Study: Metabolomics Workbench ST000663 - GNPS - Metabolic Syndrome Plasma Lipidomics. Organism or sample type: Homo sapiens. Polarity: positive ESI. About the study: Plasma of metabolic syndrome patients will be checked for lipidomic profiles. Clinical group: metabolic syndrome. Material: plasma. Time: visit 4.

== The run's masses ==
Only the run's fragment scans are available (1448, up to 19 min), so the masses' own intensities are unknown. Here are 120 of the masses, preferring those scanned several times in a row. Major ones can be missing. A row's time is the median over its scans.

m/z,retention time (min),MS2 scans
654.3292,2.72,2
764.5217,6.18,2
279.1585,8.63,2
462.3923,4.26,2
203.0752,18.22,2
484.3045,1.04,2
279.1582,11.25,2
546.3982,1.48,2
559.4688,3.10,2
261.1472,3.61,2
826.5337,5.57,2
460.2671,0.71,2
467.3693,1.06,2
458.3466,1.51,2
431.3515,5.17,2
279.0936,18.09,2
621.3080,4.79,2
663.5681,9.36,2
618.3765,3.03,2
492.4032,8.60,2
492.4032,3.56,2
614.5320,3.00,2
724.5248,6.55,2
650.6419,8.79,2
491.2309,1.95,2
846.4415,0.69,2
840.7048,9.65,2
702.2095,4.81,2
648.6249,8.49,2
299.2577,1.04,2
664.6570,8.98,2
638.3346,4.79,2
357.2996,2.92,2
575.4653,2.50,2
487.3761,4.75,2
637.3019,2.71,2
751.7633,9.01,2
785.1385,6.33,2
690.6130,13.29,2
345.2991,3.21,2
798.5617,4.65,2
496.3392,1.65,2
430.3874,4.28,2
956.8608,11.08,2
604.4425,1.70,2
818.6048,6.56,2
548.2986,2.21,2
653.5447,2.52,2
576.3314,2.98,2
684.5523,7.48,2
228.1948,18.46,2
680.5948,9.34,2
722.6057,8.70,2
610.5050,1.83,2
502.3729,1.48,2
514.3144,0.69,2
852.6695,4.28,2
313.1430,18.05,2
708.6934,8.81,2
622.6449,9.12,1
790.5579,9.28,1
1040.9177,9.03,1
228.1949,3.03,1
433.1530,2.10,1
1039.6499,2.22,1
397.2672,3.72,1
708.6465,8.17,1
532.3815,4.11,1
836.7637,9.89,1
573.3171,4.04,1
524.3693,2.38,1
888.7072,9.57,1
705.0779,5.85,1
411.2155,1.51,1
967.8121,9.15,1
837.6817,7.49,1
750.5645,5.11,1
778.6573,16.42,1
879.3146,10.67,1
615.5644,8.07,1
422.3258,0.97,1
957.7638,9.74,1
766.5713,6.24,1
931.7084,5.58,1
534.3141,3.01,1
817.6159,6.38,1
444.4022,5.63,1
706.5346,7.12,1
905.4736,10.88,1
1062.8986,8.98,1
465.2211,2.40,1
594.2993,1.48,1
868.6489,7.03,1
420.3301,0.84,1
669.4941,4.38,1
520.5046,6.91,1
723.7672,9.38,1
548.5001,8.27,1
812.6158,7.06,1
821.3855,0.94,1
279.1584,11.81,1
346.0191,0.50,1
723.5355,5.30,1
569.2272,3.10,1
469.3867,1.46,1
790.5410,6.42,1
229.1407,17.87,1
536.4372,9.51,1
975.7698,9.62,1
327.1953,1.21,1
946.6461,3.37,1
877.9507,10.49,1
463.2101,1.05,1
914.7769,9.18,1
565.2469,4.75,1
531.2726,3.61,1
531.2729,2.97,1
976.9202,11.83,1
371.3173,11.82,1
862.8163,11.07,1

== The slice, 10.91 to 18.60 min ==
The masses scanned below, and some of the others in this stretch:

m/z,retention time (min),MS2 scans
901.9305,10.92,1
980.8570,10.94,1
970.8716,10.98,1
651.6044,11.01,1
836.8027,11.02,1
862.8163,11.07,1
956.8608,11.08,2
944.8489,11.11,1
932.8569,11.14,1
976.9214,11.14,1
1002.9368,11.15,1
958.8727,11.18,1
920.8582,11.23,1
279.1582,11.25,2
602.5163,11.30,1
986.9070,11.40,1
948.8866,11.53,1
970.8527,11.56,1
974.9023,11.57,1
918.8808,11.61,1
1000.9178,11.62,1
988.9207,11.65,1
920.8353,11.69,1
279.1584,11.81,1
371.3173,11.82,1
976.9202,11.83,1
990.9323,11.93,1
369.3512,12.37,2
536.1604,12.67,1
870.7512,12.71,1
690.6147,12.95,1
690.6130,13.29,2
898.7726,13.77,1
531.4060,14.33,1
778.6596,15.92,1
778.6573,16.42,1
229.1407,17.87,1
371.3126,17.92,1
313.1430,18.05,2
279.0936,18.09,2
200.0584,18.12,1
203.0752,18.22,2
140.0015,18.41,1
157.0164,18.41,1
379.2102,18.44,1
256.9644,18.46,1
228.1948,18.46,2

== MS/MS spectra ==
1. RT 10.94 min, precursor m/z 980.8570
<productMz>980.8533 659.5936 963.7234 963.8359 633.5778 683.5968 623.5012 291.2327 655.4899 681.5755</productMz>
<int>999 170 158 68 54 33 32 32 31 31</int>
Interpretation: triacylglycerol; TG 60:6; C63H110O6; [M+NH4]+.
Peak assignments: 291.2327: C19H31O2+; 623.5012: C41H67O4+; 655.4899: C41H67O6+; 683.5968: C45H79O4+; 963.8359: C63H111O6+ (loss of NH3)

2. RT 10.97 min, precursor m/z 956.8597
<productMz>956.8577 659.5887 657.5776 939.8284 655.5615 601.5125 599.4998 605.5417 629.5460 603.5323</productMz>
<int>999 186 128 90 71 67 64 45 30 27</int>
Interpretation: The ion is best explained as C61H114NO6+.
Peak assignments: 603.5323: C39H71O4+; 605.5417: C38H71NO4+•; 659.5887: C42H77NO4+•; 956.8577: C61H114NO6+ precursor

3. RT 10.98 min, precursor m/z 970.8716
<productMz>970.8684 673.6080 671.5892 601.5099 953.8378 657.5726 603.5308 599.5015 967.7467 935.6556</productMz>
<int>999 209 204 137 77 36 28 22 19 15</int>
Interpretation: Formula only (level 4): ion C62H116NO6+; adduct uncertain.
Peak assignments: 599.5015: C39H67O4+; 601.5099: C38H67NO4+•; 657.5726: C42H75NO4+•; 671.5892: C43H77NO4+•

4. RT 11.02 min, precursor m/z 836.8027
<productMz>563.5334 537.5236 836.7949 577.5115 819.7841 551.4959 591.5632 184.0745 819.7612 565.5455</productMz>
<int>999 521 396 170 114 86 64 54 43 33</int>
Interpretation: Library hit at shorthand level: TG O-50:1 | C53H102O5 | [M+NH4]+. Belongs to ether triacylglycerol.
Peak assignments: 537.5236: C35H69O3+

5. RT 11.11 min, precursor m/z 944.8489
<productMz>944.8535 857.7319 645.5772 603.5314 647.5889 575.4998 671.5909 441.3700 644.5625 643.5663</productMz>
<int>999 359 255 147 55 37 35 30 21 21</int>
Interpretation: Best ion formula, uncertain: C60H112NO6+. What was isolated is the M+2 isotope of that ion.

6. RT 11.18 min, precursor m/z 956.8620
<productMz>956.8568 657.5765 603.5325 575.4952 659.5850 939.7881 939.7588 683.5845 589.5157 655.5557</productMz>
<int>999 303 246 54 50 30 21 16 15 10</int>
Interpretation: Lipid: TG 58:4 (C61H110O6, [M+NH4]+). Only the total of carbons and double bonds is known.
Peak assignments: 575.4952: C36H65NO4+•; 603.5325: C39H71O4+; 659.5850: C42H77NO4+•; 956.8568: C61H114NO6+ precursor

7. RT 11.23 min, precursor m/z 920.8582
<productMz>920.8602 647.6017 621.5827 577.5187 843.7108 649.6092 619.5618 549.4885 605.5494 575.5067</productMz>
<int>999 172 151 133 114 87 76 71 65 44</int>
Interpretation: The ion is C58H114NO6+.
Peak assignments: 549.4885: C35H65O4+; 577.5187: C37H69O4+; 605.5494: C39H73O4+; 621.5827: C40H77O4+; 647.6017: C42H79O4+; 920.8602: C58H114NO6+ precursor

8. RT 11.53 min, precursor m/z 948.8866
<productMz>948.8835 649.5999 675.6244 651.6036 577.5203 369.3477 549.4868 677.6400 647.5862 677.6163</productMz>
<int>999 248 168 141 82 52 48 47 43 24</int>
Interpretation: Precursor ion composition C60H118NO6+; no structure assigned.
Peak assignments: 549.4868: C35H65O4+; 577.5203: C37H69O4+; 647.5862: C41H77NO4+•

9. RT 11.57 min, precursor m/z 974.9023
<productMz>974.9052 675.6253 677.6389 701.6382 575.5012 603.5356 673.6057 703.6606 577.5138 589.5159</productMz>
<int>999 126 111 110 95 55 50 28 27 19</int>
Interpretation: The ion is C62H120NO6+.
Peak assignments: 575.5012: C37H67O4+; 603.5356: C39H71O4+; 673.6057: C43H79NO4+•; 675.6253: C44H83O4+; 703.6606: C46H87O4+; 974.9052: C62H120NO6+ precursor

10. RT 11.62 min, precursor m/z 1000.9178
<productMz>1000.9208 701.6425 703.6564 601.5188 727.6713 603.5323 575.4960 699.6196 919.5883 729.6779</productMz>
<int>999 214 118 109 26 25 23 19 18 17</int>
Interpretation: Lipid: TG 61:3 (C64H118O6, [M+NH4]+).
Peak assignments: 601.5188: C39H69O4+; 603.5323: C39H71O4+; 701.6425: C46H85O4+; 703.6564: C46H87O4+; 729.6779: C48H89O4+; 1000.9208: C64H122NO6+ precursor

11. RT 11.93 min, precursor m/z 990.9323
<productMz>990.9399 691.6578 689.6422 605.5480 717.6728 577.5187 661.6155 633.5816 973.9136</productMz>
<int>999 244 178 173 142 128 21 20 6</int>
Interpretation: Best ion formula, uncertain: C63H124NO6+.
Peak assignments: 577.5187: C37H69O4+; 605.5480: C39H73O4+; 633.5816: C41H77O4+; 661.6155: C43H81O4+; 689.6422: C45H85O4+; 691.6578: C45H87O4+; 717.6728: C47H89O4+; 990.9399: C63H124NO6+ precursor

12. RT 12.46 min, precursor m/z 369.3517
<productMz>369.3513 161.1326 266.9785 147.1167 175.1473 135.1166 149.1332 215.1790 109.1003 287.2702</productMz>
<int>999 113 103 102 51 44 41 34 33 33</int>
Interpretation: The ion is C27H45+. Likely class: Steroids and steroid derivatives.
Structure candidates, most likely first: Cholesterol, CC(C)CCCC(C)C1CCC2C3CC=C4CC(O)CCC4(C)C3CCC12C as [M+H-H2O]+ (24%); 5-beta-cholestan-3-beta,6-beta-diol, CC(C)CCCC(C)C1CCC2C3CC(O)C4CC(O)CCC4(C)C3CCC12C as [M+H-2H2O]+ (13%); CCCCCCC(C)C1CCC2C3CC=C4CC(O)CCC4(C)C3CCC12C as [M+H-H2O]+ (10%); CC(C)CCCCCC1CCC2C3CC=C4CC(O)CCC4(C)C3CCC12C as [M+H-H2O]+ (9%); 5beta-cholestane-3alpha,7alpha-diol, CC(C)CCCC(C)C1CCC2C3C(O)CC4CC(O)CCC4(C)C3CCC12C as [M+H-2H2O]+ (7%); none of these (37%)
Peak assignments: 135.1166: C10H15+; 147.1167: C11H15+; 149.1332: C11H17+; 161.1326: C12H17+; 175.1473: C13H19+; 215.1790: C16H23+; 369.3513: C27H45+ precursor

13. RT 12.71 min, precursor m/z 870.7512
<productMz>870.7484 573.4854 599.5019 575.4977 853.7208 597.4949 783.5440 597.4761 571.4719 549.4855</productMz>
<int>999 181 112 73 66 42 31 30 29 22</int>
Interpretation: Level 4: C55H100NO6+.
Peak assignments: 549.4855: C35H65O4+; 571.4719: C37H63O4+; 573.4854: C37H65O4+; 597.4761: C38H63NO4+•; 599.5019: C39H67O4+; 870.7484: C55H100NO6+ precursor

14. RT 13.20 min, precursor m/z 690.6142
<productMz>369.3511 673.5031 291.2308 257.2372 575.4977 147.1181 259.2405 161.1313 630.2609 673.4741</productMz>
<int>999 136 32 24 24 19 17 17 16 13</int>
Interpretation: Lipid: CE 20:4 (C47H76O2, [M+NH4]+). The chain is known only by its carbons and double bonds.
Peak assignments: 369.3511: C27H45+

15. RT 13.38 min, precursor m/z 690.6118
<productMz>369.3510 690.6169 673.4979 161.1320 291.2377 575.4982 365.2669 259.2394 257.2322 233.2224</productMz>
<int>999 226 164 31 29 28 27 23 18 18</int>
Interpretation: Fragments are those of a cholesteryl ester. Mass fits CE 20:4, C47H76O2, as [M+NH4]+.
Peak assignments: 369.3510: C27H45+; 690.6169: C47H80NO2+ precursor

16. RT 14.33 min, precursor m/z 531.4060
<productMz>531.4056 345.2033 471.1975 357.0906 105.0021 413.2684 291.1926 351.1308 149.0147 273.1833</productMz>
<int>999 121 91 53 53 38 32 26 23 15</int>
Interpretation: Best ion formula, uncertain: C30H59O5S+.

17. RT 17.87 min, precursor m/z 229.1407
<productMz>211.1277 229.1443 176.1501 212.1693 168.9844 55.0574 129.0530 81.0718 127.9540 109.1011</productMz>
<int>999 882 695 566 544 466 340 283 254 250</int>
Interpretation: No confident match or formula.

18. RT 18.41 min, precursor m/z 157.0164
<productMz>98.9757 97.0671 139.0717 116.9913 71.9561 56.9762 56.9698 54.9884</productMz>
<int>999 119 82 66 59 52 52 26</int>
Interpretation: Reads as inorganic or metal-containing ion.

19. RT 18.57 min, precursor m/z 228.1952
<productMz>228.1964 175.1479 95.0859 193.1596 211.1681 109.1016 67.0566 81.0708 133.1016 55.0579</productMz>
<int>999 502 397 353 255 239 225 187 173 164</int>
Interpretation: The ion is C13H26NO2+.
Peak assignments: 81.0708: C6H9+; 95.0859: C7H11+; 109.1016: C8H13+; 133.1016: C10H13+; 175.1479: C13H19+ (loss of 2 H2O + NH3); 193.1596: C13H21O+ (loss of H2O + NH3); 228.1964: C13H26NO2+ precursor

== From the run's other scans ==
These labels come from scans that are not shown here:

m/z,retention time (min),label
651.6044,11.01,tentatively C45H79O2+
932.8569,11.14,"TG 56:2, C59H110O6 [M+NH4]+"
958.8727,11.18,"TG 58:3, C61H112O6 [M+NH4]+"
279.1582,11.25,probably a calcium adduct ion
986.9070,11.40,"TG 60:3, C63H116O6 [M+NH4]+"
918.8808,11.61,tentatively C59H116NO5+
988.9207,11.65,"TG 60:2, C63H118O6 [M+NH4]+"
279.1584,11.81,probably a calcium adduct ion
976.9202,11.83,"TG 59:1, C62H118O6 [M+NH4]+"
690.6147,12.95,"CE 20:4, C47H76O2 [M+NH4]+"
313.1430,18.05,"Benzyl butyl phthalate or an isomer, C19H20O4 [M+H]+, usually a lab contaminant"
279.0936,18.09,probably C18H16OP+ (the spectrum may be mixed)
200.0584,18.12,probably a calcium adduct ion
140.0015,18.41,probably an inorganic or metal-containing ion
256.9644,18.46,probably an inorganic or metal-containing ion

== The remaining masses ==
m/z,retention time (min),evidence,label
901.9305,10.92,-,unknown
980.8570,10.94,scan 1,"TG 60:6, C63H110O6 [M+NH4]+"
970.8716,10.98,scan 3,C62H116NO6+
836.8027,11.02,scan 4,"putatively TG O-50:1, C53H102O5 [M+NH4]+"
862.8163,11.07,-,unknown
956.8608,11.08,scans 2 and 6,"TG 58:4, C61H110O6 [M+NH4]+"
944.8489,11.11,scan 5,perhaps an isotope peak of C60H112NO6+
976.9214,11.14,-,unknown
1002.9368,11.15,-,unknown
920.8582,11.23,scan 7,C58H114NO6+
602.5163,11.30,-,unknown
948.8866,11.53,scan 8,C60H118NO6+
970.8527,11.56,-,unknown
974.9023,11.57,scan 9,C62H120NO6+
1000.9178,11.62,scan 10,"TG 61:3, C64H118O6 [M+NH4]+"
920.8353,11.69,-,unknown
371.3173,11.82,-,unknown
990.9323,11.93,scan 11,tentatively C63H124NO6+
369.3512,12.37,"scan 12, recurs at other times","C27H45+ (perhaps background, or a peak's tail)"
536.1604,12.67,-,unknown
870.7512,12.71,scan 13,C55H100NO6+
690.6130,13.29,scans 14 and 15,"CE 20:4, C47H76O2 [M+NH4]+"
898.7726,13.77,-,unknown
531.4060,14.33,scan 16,tentatively C30H59O5S+
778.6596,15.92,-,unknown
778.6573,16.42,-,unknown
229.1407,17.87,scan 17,unknown
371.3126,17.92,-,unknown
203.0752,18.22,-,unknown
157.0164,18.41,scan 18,probably an inorganic or metal-containing ion
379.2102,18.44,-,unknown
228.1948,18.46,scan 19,C13H26NO2+